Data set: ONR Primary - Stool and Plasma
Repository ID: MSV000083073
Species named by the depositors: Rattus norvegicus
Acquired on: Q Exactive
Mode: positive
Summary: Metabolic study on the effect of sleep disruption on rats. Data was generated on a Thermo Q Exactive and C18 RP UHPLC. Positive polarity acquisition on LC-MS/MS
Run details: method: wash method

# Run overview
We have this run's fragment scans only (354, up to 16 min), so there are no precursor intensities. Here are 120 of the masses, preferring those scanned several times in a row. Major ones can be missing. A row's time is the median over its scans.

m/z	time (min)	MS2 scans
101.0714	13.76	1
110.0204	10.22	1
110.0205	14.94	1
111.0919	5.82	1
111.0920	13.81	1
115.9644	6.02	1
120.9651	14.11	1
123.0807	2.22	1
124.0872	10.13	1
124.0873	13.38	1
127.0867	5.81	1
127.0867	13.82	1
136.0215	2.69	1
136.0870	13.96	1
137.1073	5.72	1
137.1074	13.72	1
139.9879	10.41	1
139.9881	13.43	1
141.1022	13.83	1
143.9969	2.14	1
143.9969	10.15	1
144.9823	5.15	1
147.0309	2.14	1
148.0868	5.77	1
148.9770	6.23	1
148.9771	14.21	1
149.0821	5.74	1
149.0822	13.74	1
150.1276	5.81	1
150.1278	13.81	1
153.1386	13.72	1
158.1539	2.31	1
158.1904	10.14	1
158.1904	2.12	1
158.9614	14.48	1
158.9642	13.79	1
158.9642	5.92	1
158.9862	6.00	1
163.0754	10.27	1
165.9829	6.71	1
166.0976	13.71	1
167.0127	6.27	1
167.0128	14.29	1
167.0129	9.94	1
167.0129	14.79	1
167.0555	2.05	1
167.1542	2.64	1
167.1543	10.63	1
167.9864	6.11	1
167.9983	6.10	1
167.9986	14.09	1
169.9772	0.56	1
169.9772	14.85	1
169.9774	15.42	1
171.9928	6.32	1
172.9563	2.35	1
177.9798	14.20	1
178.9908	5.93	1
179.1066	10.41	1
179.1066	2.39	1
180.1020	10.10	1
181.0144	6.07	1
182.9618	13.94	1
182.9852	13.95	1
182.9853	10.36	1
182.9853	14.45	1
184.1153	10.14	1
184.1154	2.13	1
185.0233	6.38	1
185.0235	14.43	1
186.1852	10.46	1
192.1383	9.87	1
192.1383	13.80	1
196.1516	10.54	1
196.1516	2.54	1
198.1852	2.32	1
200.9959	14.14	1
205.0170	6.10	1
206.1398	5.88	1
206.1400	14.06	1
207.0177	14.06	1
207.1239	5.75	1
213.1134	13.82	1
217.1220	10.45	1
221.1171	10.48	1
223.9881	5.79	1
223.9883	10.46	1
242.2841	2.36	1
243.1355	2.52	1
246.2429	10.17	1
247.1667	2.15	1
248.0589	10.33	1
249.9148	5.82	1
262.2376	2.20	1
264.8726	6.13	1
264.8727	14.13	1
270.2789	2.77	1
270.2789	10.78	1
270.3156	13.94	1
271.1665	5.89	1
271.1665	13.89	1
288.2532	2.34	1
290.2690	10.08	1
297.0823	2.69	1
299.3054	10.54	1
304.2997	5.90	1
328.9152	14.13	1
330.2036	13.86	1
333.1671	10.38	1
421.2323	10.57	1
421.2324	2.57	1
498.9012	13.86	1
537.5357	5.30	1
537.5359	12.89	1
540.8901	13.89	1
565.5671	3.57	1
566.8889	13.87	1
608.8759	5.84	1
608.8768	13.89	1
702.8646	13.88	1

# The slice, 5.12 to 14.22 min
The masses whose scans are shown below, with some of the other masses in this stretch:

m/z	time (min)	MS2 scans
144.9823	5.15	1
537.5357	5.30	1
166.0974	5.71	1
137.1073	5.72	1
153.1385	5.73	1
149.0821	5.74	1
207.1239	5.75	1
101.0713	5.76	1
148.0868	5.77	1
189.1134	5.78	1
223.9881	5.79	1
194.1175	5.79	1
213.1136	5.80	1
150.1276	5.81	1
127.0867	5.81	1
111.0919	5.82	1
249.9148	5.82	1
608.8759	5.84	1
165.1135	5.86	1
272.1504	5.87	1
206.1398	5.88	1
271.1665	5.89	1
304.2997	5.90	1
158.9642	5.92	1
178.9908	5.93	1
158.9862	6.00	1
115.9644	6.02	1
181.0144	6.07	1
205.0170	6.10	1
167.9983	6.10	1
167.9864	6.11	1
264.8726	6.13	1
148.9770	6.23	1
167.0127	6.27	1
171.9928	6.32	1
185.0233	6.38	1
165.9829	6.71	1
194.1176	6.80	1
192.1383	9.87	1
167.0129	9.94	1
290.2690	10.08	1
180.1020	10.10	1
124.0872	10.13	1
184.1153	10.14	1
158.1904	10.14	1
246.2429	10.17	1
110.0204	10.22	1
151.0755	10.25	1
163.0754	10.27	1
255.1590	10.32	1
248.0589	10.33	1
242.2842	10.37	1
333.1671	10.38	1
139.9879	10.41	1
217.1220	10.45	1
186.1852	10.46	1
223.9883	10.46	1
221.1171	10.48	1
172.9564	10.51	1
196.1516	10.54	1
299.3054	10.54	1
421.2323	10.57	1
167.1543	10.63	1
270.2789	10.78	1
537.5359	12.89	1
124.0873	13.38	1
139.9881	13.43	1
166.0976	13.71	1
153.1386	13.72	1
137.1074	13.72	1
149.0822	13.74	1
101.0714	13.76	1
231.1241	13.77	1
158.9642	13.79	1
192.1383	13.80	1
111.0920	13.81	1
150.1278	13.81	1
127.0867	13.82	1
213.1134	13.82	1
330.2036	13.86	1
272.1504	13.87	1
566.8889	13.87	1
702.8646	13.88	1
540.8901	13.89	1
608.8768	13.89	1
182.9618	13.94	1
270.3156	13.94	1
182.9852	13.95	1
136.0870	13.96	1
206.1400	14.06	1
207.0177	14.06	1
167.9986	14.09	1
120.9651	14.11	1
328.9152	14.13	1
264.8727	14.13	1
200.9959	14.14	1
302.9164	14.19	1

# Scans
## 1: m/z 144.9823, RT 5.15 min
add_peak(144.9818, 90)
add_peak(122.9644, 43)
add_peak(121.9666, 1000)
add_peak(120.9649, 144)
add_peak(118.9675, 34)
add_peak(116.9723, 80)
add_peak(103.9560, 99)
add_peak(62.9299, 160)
Likely inorganic or metal-containing ion. Estimated probability 0.80.

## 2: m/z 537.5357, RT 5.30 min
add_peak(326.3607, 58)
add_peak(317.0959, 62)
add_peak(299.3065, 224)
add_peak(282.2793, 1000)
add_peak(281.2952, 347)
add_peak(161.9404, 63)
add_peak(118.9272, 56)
Tentatively N-[2-(hexadecanoylamino)ethyl]hexadecanamide, CCCCCCCCCCCCCCCC(=O)NCCNC(=O)CCCCCCCCCCCCCCC or a related isomer (C34H68N2O2, [M+H]+). Estimated probability 0.51. Likely class: Fatty Acyls.
Peak assignments:
  m/z 299.3065 C18H39N2O+
  m/z 282.2793 C18H36NO+
  m/z 281.2952 C18H37N2+
Structure candidates for C34H68N2O2 [M+H]+, most likely first:
  0.42 N-[2-(hexadecanoylamino)ethyl]hexadecanamide, CCCCCCCCCCCCCCCC(=O)NCCNC(=O)CCCCCCCCCCCCCCC
  0.04 2-hexyl-N-[2-(2-hexyldecanoylamino)ethyl]decanamide, CCCCCCCCC(CCCCCC)C(=O)NCCNC(=O)C(CCCCCC)CCCCCCCC
  0.54 something else

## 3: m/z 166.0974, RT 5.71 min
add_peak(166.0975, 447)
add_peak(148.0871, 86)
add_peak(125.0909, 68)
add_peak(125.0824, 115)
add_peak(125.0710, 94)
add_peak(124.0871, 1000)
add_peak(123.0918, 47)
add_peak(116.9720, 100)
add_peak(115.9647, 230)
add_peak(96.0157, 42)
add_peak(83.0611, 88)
C8H12N3O+; most likely C8H11N3O as [M+H]+. No structure assigned. Estimated probability 0.95.
Peak assignments:
  m/z 166.0975 C8H12N3O+ precursor
  m/z 148.0871 C8H10N3+ loss of H2O
  m/z 125.0710 C6H9N2O+ loss of C2H3N
  m/z 124.0871 C6H10N3+ loss of C2H2O
  m/z 123.0918 C7H11N2+ loss of HNCO
  m/z 83.0611 C4H7N2+ loss of C4H5NO
Structure candidates for C8H11N3O [M+H]+, most likely first:
  0.05 N-(4,6-dimethylpyrimidin-2-yl)acetamide, CC(=O)Nc1nc(C)cc(C)n1
  0.05 N-(2,5-dimethylpyrimidin-4-yl)acetamide, CC(=O)Nc1nc(C)ncc1C (in silico)
  0.90 something else

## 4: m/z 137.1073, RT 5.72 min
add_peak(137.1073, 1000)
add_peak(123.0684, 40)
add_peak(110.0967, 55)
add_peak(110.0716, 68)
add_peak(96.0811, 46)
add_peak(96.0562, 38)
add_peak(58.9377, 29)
Ion formula probably C8H13N2+.

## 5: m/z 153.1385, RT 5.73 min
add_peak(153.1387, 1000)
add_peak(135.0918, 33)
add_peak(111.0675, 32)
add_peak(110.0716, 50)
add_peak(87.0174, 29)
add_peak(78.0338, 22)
Ion formula probably C9H17N2+.

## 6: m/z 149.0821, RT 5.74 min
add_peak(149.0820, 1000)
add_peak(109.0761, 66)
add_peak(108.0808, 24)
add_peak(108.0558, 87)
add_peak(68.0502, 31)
Ion formula C7H9N4+; adduct and structure open. Estimated probability 1.00.
Peak assignments:
  m/z 149.0820 C7H9N4+ precursor
  m/z 109.0761 C6H9N2+ loss of CN2
  m/z 108.0558 C5H6N3+ loss of C2H3N
  m/z 68.0502 C4H6N+ loss of C3H3N3

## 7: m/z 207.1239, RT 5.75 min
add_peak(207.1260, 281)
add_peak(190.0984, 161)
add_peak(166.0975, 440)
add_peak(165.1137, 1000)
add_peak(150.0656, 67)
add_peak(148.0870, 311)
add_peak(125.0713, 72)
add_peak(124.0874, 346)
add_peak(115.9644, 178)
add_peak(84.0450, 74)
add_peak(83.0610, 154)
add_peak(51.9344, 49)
Ion formula C10H15N4O+; adduct and structure open. Estimated probability 0.95.
Peak assignments:
  m/z 207.1260 C10H15N4O+ precursor
  m/z 190.0984 C10H12N3O+ loss of NH3
  m/z 166.0975 C8H12N3O+ loss of C2H3N
  m/z 165.1137 C8H13N4+ loss of C2H2O
  m/z 150.0656 C7H8N3O+ loss of C3H7N
  m/z 148.0870 C8H10N3+ loss of C2H5NO
  m/z 125.0713 C6H9N2O+ loss of C4H6N2
  m/z 124.0874 C6H10N3+ loss of C4H5NO
  m/z 84.0450 C4H6NO+
  m/z 83.0610 C4H7N2+

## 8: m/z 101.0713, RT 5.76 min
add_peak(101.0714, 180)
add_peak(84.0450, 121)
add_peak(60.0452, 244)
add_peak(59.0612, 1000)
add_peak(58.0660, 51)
C4H9N2O+; most likely C4H8N2O as [M+H]+. No structure assigned. Estimated probability 0.78.
Peak assignments:
  m/z 101.0714 C4H9N2O+ precursor
  m/z 84.0450 C4H6NO+ loss of NH3
  m/z 60.0452 C2H6NO+ loss of C2H3N
  m/z 59.0612 C2H7N2+ loss of C2H2O
  m/z 58.0660 C3H8N+ loss of HNCO
Structure candidates for C4H8N2O [M+H]+, most likely first:
  0.09 N-(1-aminoethenyl)acetamide, C=C(N)NC(C)=O
  0.07 N-(methyliminomethyl)acetamide, CN=CNC(C)=O
  0.84 something else

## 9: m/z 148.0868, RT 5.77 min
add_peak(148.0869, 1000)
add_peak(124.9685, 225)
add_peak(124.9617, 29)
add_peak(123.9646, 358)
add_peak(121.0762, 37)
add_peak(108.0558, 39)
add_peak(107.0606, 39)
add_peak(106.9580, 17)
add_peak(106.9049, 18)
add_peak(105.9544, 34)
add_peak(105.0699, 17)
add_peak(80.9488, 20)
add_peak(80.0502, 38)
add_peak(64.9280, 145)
Ion formula probably C8H10N3+.

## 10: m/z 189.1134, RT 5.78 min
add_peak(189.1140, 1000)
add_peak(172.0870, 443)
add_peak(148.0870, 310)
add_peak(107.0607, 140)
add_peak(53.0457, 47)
Ion formula C10H13N4+; adduct and structure open. Estimated probability 1.00.
Peak assignments:
  m/z 189.1140 C10H13N4+ precursor
  m/z 172.0870 C10H10N3+ loss of NH3
  m/z 148.0870 C8H10N3+ loss of C2H3N
  m/z 107.0607 C6H7N2+ loss of C4H6N2

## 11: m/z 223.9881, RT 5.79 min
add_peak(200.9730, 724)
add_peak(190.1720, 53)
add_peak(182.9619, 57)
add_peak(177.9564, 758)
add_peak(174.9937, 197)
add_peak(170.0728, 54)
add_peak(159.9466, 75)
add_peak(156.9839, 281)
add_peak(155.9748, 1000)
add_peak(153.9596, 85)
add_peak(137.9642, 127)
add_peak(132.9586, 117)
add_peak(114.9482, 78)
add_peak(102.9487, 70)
Likely inorganic or metal-containing ion. Estimated probability 0.80.

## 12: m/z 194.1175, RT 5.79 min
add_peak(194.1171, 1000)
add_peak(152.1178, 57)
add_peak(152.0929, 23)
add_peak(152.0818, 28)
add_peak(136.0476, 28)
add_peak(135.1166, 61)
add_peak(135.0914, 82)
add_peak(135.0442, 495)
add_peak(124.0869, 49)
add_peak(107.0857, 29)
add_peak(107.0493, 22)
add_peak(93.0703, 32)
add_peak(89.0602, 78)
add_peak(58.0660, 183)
Tentatively (4-carboxyphenyl)methyl-trimethylazanium, C[N+](C)(C)Cc1ccc(C(=O)O)cc1 or a related isomer (C11H16NO2, [M]+). Estimated probability 0.51.
Peak assignments:
  m/z 194.1171 C11H16NO2+ precursor
  m/z 135.1166 C10H15+ loss of CHNO2
  m/z 135.0442 C8H7O2+ loss of C3H9N
  m/z 107.0857 C8H11+ loss of C3H5NO2
  m/z 107.0493 C7H7O+ loss of C4H9NO
  m/z 93.0703 C7H9+
  m/z 58.0660 C3H8N+
Structure candidates for C11H16NO2 [M]+, most likely first:
  0.32 (4-carboxyphenyl)methyl-trimethylazanium, C[N+](C)(C)Cc1ccc(C(=O)O)cc1
  0.06 (3-carboxyphenyl)methyl-trimethylazanium, C[N+](C)(C)Cc1cccc(C(=O)O)c1
  0.62 something else

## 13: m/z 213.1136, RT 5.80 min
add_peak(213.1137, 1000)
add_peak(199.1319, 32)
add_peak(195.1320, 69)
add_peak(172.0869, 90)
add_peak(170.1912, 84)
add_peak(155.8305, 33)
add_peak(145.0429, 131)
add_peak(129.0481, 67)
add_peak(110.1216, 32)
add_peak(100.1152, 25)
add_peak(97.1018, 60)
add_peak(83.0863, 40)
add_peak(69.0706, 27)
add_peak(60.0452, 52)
Ion formula probably C12H13N4+. This ion alone may not settle the call.

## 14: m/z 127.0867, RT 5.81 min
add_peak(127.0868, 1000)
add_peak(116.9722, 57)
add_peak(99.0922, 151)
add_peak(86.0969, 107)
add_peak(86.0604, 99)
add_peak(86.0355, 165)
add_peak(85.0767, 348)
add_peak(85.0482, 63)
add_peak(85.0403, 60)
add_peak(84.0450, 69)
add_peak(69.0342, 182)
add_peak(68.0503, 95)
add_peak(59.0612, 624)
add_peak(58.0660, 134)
C6H11N2O+; most likely C6H10N2O as [M+H]+. No structure assigned. Estimated probability 0.91.
Peak assignments:
  m/z 127.0868 C6H11N2O+ precursor
  m/z 99.0922 C5H11N2+ loss of CO
  m/z 86.0604 C4H8NO+ loss of C2H3N
  m/z 85.0767 C4H9N2+ loss of C2H2O
  m/z 85.0403 C3H5N2O+ loss of C3H6
  m/z 84.0450 C4H6NO+ loss of C2H5N
  m/z 69.0342 C4H5O+ loss of C2H6N2
  m/z 68.0503 C4H6N+ loss of C2H5NO
  m/z 59.0612 C2H7N2+ loss of C4H4O
  m/z 58.0660 C3H8N+ loss of C3H3NO
Structure candidates for C6H10N2O [M+H]+, most likely first:
  0.27 2,4-dimethyl-4,5-dihydro-1H-pyrimidin-6-one, CC1=NC(C)CC(=O)N1
  0.06 2-methyl-1,4,5,6-tetrahydro-1,3-diazepin-7-one, CC1=NCCCC(=O)N1
  0.67 something else

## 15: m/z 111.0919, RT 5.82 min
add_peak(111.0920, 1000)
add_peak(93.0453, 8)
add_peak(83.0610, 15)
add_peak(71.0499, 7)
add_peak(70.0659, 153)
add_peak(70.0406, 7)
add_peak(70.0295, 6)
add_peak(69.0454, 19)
Ion formula C6H11N2+; adduct and structure open. Estimated probability 1.00.
Peak assignments:
  m/z 111.0920 C6H11N2+ precursor
  m/z 83.0610 C4H7N2+ loss of C2H4
  m/z 70.0659 C4H8N+ loss of C2H3N
  m/z 69.0454 C3H5N2+ loss of C3H6

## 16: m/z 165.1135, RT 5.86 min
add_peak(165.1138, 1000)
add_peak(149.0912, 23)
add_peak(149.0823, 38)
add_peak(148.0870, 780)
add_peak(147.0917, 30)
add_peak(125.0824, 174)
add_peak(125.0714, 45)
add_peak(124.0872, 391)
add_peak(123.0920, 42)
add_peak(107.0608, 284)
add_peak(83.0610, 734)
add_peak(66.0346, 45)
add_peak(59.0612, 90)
Ion formula C8H13N4+; adduct and structure open. Estimated probability 1.00.
Peak assignments:
  m/z 165.1138 C8H13N4+ precursor
  m/z 149.0823 C7H9N4+ loss of CH4
  m/z 148.0870 C8H10N3+ loss of NH3
  m/z 125.0824 C5H9N4+ loss of C3H4
  m/z 124.0872 C6H10N3+ loss of C2H3N
  m/z 123.0920 C7H11N2+ loss of CH2N2
  m/z 107.0608 C6H7N2+ loss of C2H6N2
  m/z 83.0610 C4H7N2+ loss of C4H6N2
  m/z 66.0346 C4H4N+ loss of C4H9N3
  m/z 59.0612 C2H7N2+

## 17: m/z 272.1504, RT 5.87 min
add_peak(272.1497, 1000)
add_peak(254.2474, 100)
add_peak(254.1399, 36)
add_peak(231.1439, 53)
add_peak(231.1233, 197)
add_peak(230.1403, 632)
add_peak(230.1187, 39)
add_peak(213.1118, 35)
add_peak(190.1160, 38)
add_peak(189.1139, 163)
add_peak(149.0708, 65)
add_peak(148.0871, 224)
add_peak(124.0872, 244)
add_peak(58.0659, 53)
Ion formula C14H18N5O+; adduct and structure open. This ion alone may not settle the call. Estimated probability 0.98.
Peak assignments:
  m/z 272.1497 C14H18N5O+ precursor
  m/z 254.1399 C14H16N5+ loss of H2O
  m/z 230.1403 C12H16N5+ loss of C2H2O
  m/z 189.1139 C10H13N4+ loss of C4H5NO
  m/z 149.0708 C8H9N2O+
  m/z 148.0871 C8H10N3+
  m/z 124.0872 C6H10N3+
  m/z 58.0659 C3H8N+

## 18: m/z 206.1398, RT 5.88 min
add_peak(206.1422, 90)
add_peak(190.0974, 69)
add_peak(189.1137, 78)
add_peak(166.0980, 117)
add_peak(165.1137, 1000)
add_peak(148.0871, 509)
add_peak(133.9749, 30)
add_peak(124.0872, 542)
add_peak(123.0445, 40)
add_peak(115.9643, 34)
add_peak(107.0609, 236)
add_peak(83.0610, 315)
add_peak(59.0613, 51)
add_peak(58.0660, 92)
Ion formula C10H16N5+; adduct and structure open. Estimated probability 1.00.
Peak assignments:
  m/z 206.1422 C10H16N5+ precursor
  m/z 189.1137 C10H13N4+ loss of NH3
  m/z 165.1137 C8H13N4+ loss of C2H3N
  m/z 148.0871 C8H10N3+ loss of C2H6N2
  m/z 124.0872 C6H10N3+ loss of C4H6N2
  m/z 107.0609 C6H7N2+ loss of C4H9N3
  m/z 83.0610 C4H7N2+
  m/z 59.0613 C2H7N2+
  m/z 58.0660 C3H8N+

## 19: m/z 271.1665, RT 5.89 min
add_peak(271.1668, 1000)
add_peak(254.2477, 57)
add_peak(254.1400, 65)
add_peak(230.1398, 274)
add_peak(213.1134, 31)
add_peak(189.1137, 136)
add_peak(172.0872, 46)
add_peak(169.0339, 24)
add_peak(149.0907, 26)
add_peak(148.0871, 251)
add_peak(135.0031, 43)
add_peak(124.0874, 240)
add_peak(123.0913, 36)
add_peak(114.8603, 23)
Ion formula probably C14H19N6+. Estimated probability 0.58.
Peak assignments:
  m/z 271.1668 C14H19N6+ precursor
  m/z 254.1400 C14H16N5+ loss of NH3
  m/z 230.1398 C12H16N5+ loss of C2H3N
  m/z 213.1134 C12H13N4+ loss of C2H6N2
  m/z 189.1137 C10H13N4+ loss of C4H6N2
  m/z 172.0872 C10H10N3+ loss of C4H9N3
  m/z 148.0871 C8H10N3+
  m/z 124.0874 C6H10N3+
  m/z 123.0913 C7H11N2+

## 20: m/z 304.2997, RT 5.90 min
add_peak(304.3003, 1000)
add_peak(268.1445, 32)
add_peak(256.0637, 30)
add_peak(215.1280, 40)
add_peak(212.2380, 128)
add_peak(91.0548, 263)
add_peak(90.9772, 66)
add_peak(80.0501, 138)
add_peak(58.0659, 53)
Benzododecinium, CCCCCCCCCCCC[N+](C)(C)Cc1ccccc1 or a close isomer (C21H38N, [M]+). Estimated probability 0.90. Likely class: Benzene and substituted derivatives.
Peak assignments:
  m/z 304.3003 C21H38N+ precursor
  m/z 212.2380 C14H30N+ loss of C7H8
  m/z 91.0548 C7H7+
  m/z 80.0501 C5H6N+
  m/z 58.0659 C3H8N+
Structure candidates for C21H38N [M]+, most likely first:
  0.46 Benzododecinium, CCCCCCCCCCCC[N+](C)(C)Cc1ccccc1
  0.54 something else

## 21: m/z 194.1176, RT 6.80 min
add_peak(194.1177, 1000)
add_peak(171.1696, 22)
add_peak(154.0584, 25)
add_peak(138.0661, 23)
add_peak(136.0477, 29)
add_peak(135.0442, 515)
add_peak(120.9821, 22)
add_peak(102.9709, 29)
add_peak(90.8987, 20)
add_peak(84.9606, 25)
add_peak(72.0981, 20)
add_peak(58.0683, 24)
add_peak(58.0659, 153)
Ion formula C11H16NO2+; adduct and structure open. Estimated probability 1.00.
Peak assignments:
  m/z 194.1177 C11H16NO2+ precursor
  m/z 135.0442 C8H7O2+ loss of C3H9N
  m/z 58.0659 C3H8N+
Structure candidates for C11H16NO2 [M]+, most likely first:
  0.31 (4-carboxyphenyl)methyl-trimethylazanium, C[N+](C)(C)Cc1ccc(C(=O)O)cc1
  0.05 (3-carboxyphenyl)methyl-trimethylazanium, C[N+](C)(C)Cc1cccc(C(=O)O)c1
  0.64 something else

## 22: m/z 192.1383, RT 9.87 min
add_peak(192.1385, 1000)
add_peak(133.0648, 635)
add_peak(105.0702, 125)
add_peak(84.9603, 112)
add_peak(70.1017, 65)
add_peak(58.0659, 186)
C12H18NO+; most likely C12H17NO as [M+H]+. No structure assigned. Estimated probability 0.89.
Peak assignments:
  m/z 192.1385 C12H18NO+ precursor
  m/z 133.0648 C9H9O+ loss of C3H9N
  m/z 105.0702 C8H9+ loss of C4H9NO
  m/z 58.0659 C3H8N+
Structure candidates for C12H17NO [M+H]+, most likely first:
  0.10 CNC(C)Cc1cccc2c1OCC2 (in silico)
  0.90 something else

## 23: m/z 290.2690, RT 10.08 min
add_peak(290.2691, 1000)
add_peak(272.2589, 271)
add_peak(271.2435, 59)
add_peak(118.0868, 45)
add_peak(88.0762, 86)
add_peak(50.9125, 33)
C16H36NO3+; most likely C16H35NO3 as [M+H]+. No structure assigned. Estimated probability 0.86.
Peak assignments:
  m/z 290.2691 C16H36NO3+ precursor
  m/z 272.2589 C16H34NO2+ loss of H2O
  m/z 118.0868 C5H12NO2+
  m/z 88.0762 C4H10NO+
Structure candidates, most likely first:
  0.13 1-[bis(2-hydroxyethyl)amino]dodecan-2-ol, CCCCCCCCCCC(O)CN(CCO)CCO as [M+H]+
  0.04 3-[2-hydroxydodecyl(methyl)amino]propane-1,2-diol, CCCCCCCCCCC(O)CN(C)CC(O)CO as [M+H]+
  0.03 16-hydroxypalmitic acid, O=C(O)CCCCCCCCCCCCCCCO as [M+NH4]+
  0.80 something else

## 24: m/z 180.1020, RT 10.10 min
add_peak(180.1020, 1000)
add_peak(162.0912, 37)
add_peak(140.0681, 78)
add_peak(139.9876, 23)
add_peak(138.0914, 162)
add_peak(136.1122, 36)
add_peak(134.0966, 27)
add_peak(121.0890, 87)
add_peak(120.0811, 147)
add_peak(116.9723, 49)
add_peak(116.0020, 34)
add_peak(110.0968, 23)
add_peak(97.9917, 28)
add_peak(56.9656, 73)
Ion formula C10H14NO2+; adduct and structure open. Estimated probability 0.99.
Peak assignments:
  m/z 180.1020 C10H14NO2+ precursor
  m/z 162.0912 C10H12NO+ loss of H2O
  m/z 138.0914 C8H12NO+ loss of C2H2O
  m/z 136.1122 C9H14N+ loss of CO2
  m/z 134.0966 C9H12N+ loss of CH2O2
  m/z 121.0890 C8H11N+•
  m/z 120.0811 C8H10N+ loss of C2H4O2
  m/z 110.0968 C7H12N+ loss of C3H2O2

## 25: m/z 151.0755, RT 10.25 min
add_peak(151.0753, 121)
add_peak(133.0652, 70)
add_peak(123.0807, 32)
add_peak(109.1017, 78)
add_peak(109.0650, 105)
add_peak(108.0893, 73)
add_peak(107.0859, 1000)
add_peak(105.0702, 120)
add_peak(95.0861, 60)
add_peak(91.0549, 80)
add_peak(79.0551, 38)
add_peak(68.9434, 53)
C9H11O2+; most likely C9H10O2 as [M+H]+. No structure assigned. Estimated probability 0.97. Likely class: Benzene and substituted derivatives.
Peak assignments:
  m/z 151.0753 C9H11O2+ precursor
  m/z 133.0652 C9H9O+ loss of H2O
  m/z 109.0650 C7H9O+ loss of C2H2O
  m/z 107.0859 C8H11+ loss of CO2
  m/z 105.0702 C8H9+ loss of CH2O2
  m/z 95.0861 C7H11+ loss of C2O2
  m/z 91.0549 C7H7+ loss of C2H4O2
Structure candidates for C9H10O2 [M+H]+, most likely first:
  0.12 3,4-Dimethylbenzoic acid, Cc1ccc(C(=O)O)cc1C
  0.09 Hydrocinnamic acid, O=C(O)CCc1ccccc1
  0.08 3,5-dimethylbenzoic acid, Cc1cc(C)cc(C(=O)O)c1
  0.07 2,3-dimethylbenzoic acid, Cc1cccc(C(=O)O)c1C
  0.05 2,4-dimethylbenzoic acid, Cc1ccc(C(=O)O)c(C)c1
  0.59 something else

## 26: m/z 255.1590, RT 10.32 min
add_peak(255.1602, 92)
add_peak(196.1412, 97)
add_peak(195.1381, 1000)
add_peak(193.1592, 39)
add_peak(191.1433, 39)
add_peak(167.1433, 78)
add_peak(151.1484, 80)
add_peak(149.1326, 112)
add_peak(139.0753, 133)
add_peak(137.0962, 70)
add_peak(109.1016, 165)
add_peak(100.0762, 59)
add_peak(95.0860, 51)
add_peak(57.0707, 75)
C14H23O4+; most likely C14H22O4 as [M+H]+. No structure assigned. Estimated probability 0.90.
Peak assignments:
  m/z 255.1602 C14H23O4+ precursor
  m/z 195.1381 C12H19O2+ loss of C2H4O2
  m/z 167.1433 C11H19O+ loss of C3H4O3
  m/z 151.1484 C11H19+
  m/z 149.1326 C11H17+
  m/z 139.0753 C8H11O2+
  m/z 137.0962 C9H13O+
  m/z 109.1016 C8H13+
  m/z 95.0860 C7H11+
  m/z 57.0707 C4H9+

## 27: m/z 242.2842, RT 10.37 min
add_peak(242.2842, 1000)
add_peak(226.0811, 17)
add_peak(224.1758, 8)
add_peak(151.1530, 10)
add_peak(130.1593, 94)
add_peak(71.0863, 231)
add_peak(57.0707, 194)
Ion formula C16H36N+; adduct and structure open. Estimated probability 1.00. Likely class: Organonitrogen compounds.
Peak assignments:
  m/z 242.2842 C16H36N+ precursor
  m/z 130.1593 C8H20N+
  m/z 71.0863 C5H11+
  m/z 57.0707 C4H9+

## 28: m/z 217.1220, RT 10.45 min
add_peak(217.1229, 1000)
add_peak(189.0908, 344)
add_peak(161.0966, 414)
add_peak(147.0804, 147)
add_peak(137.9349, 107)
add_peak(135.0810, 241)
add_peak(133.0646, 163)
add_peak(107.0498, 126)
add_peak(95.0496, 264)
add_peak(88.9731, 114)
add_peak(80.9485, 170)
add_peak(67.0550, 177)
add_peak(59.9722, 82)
Ion formula C14H17O2+; adduct and structure open. Estimated probability 1.00.
Peak assignments:
  m/z 217.1229 C14H17O2+ precursor
  m/z 189.0908 C12H13O2+ loss of C2H4
  m/z 161.0966 C11H13O+ loss of C3H4O
  m/z 147.0804 C10H11O+ loss of C4H6O
  m/z 135.0810 C9H11O+ loss of C5H6O
  m/z 133.0646 C9H9O+ loss of C5H8O
  m/z 107.0498 C7H7O+
  m/z 95.0496 C6H7O+
  m/z 67.0550 C5H7+

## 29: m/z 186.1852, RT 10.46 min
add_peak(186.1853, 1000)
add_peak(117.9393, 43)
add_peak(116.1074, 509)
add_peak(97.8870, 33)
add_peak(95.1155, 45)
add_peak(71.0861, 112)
C11H24NO+; most likely C11H23NO as [M+H]+. No structure assigned. Estimated probability 0.94.
Peak assignments:
  m/z 186.1853 C11H24NO+ precursor
  m/z 116.1074 C6H14NO+ loss of C5H10
  m/z 71.0861 C5H11+

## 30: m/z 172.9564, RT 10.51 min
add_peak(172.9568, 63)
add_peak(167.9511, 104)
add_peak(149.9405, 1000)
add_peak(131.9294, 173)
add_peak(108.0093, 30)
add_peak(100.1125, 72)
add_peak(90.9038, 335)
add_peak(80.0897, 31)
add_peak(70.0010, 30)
Likely inorganic or metal-containing ion. Estimated probability 0.80.

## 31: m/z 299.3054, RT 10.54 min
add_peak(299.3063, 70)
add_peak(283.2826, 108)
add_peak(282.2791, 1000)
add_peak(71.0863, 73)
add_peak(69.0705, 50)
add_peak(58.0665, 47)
C18H39N2O+; most likely C18H38N2O as [M+H]+. No structure assigned. Estimated probability 0.97.
Peak assignments:
  m/z 299.3063 C18H39N2O+ precursor
  m/z 282.2791 C18H36NO+ loss of NH3
  m/z 71.0863 C5H11+
  m/z 69.0705 C5H9+

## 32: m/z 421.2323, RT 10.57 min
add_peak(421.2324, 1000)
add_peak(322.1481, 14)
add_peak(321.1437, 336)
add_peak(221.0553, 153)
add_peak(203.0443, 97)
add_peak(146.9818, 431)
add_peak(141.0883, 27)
C18H39NaO7P+; most likely C18H39O7P as [M+Na]+. No structure assigned. Estimated probability 1.00.
Peak assignments:
  m/z 421.2324 C18H39NaO7P+ precursor
  m/z 321.1437 C12H27NaO6P+
  m/z 221.0553 C6H15NaO5P+
  m/z 203.0443 C6H13NaO4P+
  m/z 146.9818 C2H5NaO4P+
  m/z 141.0883 C6H14NaO2+

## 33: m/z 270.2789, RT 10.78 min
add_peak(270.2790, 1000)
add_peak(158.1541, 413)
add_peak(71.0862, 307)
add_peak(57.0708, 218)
C17H36NO+; most likely C17H35NO as [M+H]+. No structure assigned. Estimated probability 0.97.
Peak assignments:
  m/z 270.2790 C17H36NO+ precursor
  m/z 158.1541 C9H20NO+
  m/z 71.0862 C5H11+
  m/z 57.0708 C4H9+
Structure candidates for C17H35NO [M+H]+, most likely first:
  0.16 N,N-bis(2-ethylhexyl)formamide, CCCCC(CC)CN(C=O)CC(CC)CCCC
  0.06 N,N-dioctylformamide, CCCCCCCCN(C=O)CCCCCCCC
  0.04 N-octylnonanamide, CCCCCCCCNC(=O)CCCCCCCC
  0.74 something else

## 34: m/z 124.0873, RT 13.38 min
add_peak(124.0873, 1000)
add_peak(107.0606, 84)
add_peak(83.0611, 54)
Ion formula C6H10N3+; adduct and structure open. Estimated probability 1.00.
Peak assignments:
  m/z 124.0873 C6H10N3+ precursor
  m/z 107.0606 C6H7N2+ loss of NH3
  m/z 83.0611 C4H7N2+ loss of C2H3N

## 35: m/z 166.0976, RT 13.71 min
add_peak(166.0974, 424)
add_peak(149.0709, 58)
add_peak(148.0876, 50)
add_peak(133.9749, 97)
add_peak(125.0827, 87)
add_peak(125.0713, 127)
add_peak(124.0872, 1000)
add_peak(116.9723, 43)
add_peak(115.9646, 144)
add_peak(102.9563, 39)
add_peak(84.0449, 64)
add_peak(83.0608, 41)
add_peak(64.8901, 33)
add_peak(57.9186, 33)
C8H12N3O+; most likely C8H11N3O as [M+H]+. No structure assigned. Estimated probability 0.95.
Peak assignments:
  m/z 166.0974 C8H12N3O+ precursor
  m/z 149.0709 C8H9N2O+ loss of NH3
  m/z 148.0876 C8H10N3+ loss of H2O
  m/z 125.0713 C6H9N2O+ loss of C2H3N
  m/z 124.0872 C6H10N3+ loss of C2H2O
  m/z 84.0449 C4H6NO+ loss of C4H6N2
  m/z 83.0608 C4H7N2+ loss of C4H5NO
Structure candidates for C8H11N3O [M+H]+, most likely first:
  0.05 N-(4,6-dimethylpyrimidin-2-yl)acetamide, CC(=O)Nc1nc(C)cc(C)n1
  0.05 N-(2,5-dimethylpyrimidin-4-yl)acetamide, CC(=O)Nc1nc(C)ncc1C (in silico)
  0.90 something else

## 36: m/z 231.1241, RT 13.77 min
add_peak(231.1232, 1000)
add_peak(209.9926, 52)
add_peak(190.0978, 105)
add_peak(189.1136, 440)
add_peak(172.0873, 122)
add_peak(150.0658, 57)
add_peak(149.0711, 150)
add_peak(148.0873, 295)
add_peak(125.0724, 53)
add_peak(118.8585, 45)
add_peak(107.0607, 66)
C12H15N4O+; most likely C12H14N4O as [M+H]+. No structure assigned. Estimated probability 0.89.
Peak assignments:
  m/z 231.1232 C12H15N4O+ precursor
  m/z 190.0978 C10H12N3O+ loss of C2H3N
  m/z 189.1136 C10H13N4+ loss of C2H2O
  m/z 172.0873 C10H10N3+ loss of C2H5NO
  m/z 150.0658 C7H8N3O+ loss of C5H7N
  m/z 149.0711 C8H9N2O+ loss of C4H6N2
  m/z 148.0873 C8H10N3+ loss of C4H5NO
  m/z 107.0607 C6H7N2+

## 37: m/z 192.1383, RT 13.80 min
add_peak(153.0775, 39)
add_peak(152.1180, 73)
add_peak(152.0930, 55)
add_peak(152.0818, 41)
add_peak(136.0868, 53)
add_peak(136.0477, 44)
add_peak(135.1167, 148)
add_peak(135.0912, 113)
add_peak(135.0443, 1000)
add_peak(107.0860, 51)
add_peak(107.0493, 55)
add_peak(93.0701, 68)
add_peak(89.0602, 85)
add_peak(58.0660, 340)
Ion formula probably C12H18NO+. The call may need more than this one scan. Much of the strong signal is not assigned to this ion.

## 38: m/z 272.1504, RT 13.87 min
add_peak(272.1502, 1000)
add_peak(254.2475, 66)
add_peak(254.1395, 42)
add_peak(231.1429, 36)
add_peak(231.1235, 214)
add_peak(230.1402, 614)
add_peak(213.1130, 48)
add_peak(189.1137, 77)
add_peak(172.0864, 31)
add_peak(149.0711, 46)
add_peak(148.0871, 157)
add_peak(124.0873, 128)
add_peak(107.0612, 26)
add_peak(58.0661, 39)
Ion formula C14H18N5O+; adduct and structure open. This ion alone may not settle the call. Estimated probability 0.96.
Peak assignments:
  m/z 272.1502 C14H18N5O+ precursor
  m/z 254.1395 C14H16N5+ loss of H2O
  m/z 231.1235 C12H15N4O+ loss of C2H3N
  m/z 230.1402 C12H16N5+ loss of C2H2O
  m/z 213.1130 C12H13N4+ loss of C2H5NO
  m/z 189.1137 C10H13N4+ loss of C4H5NO
  m/z 172.0864 C10H10N3+
  m/z 149.0711 C8H9N2O+
  m/z 148.0871 C8H10N3+
  m/z 124.0873 C6H10N3+
  m/z 107.0612 C6H7N2+
  m/z 58.0661 C3H8N+

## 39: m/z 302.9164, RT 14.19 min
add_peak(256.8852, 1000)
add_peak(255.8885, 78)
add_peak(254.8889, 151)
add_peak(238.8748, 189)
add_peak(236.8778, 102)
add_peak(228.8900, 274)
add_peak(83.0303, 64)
Likely inorganic or metal-containing ion. Estimated probability 0.80.

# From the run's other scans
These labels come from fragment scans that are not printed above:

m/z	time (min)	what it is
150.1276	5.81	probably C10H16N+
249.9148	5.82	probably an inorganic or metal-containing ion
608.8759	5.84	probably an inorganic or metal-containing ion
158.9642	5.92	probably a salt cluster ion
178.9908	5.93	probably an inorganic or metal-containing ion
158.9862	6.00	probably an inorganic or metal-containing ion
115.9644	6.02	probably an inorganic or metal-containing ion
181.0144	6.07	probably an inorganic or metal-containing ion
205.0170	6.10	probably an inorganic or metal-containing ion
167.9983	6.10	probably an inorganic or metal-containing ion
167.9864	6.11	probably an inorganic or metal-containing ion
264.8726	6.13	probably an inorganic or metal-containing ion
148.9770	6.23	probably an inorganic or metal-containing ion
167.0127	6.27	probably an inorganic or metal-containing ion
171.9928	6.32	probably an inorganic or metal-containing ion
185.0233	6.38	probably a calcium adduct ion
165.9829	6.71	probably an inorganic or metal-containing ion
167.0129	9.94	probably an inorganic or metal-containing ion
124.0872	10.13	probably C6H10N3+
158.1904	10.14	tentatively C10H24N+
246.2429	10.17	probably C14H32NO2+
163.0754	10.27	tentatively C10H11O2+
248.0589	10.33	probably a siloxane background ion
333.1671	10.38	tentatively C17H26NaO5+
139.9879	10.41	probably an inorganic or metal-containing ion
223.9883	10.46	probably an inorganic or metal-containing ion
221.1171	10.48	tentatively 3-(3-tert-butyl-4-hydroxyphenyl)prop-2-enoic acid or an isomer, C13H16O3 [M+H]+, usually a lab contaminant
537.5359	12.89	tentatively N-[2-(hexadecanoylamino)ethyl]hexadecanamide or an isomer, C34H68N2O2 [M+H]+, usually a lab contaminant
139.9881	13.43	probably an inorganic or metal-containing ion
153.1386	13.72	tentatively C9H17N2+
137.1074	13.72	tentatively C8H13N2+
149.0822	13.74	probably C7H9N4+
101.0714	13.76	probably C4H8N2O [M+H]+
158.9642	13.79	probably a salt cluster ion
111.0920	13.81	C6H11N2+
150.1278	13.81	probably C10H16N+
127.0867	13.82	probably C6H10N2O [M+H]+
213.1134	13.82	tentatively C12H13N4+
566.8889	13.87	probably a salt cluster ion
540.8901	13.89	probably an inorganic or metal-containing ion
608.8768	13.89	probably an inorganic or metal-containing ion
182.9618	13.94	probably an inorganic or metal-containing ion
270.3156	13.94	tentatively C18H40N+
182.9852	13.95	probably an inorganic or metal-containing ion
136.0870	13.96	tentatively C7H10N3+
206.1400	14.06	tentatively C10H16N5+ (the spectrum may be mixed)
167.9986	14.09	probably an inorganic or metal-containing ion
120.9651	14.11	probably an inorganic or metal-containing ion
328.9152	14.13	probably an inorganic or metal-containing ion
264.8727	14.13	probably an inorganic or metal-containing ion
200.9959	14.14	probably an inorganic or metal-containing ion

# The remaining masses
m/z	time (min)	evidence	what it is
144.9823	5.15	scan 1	probably an inorganic or metal-containing ion
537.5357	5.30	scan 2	tentatively N-[2-(hexadecanoylamino)ethyl]hexadecanamide or an isomer, C34H68N2O2 [M+H]+, usually a lab contaminant
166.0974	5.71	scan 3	probably C8H11N3O [M+H]+
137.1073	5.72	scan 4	tentatively C8H13N2+
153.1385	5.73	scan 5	tentatively C9H17N2+
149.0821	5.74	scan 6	C7H9N4+
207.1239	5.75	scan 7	C10H15N4O+
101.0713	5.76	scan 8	probably C4H8N2O [M+H]+
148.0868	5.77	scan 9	tentatively C8H10N3+
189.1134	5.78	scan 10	C10H13N4+
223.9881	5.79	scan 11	probably an inorganic or metal-containing ion
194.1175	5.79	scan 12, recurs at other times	tentatively (4-carboxyphenyl)methyl-trimethylazanium or an isomer, C11H16NO2 [M]+, usually a lab contaminant (perhaps background, or a peak's tail)
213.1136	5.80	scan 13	tentatively C12H13N4+
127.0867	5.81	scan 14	probably C6H10N2O [M+H]+
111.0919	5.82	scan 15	C6H11N2+
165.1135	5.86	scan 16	C8H13N4+
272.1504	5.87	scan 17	probably C14H18N5O+
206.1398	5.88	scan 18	C10H16N5+
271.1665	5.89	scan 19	tentatively C14H19N6+
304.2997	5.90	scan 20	Benzododecinium or an isomer, C21H38N [M]+, usually a lab contaminant
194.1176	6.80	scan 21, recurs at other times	C11H16NO2+ (perhaps background, or a peak's tail)
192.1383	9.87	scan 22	probably C12H17NO [M+H]+
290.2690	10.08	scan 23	probably C16H35NO3 [M+H]+
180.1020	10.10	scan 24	C10H14NO2+
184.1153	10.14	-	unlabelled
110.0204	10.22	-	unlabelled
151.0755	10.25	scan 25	probably C9H10O2 [M+H]+
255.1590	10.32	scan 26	probably C14H22O4 [M+H]+
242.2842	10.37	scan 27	C16H36N+
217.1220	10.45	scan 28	C14H17O2+
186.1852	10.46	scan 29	probably C11H23NO [M+H]+
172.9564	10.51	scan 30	probably an inorganic or metal-containing ion
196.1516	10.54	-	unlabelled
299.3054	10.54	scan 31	probably C18H38N2O [M+H]+
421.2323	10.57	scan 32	probably C18H39O7P [M+Na]+
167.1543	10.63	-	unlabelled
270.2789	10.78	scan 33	probably C17H35NO [M+H]+
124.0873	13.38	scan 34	C6H10N3+
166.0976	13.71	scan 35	probably C8H11N3O [M+H]+
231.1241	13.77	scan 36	probably C12H14N4O [M+H]+
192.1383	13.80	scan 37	tentatively C12H18NO+ (the spectrum may be mixed)
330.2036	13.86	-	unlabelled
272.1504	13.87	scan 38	probably C14H18N5O+
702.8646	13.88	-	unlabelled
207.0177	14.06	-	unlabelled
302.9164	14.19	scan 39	probably an inorganic or metal-containing ion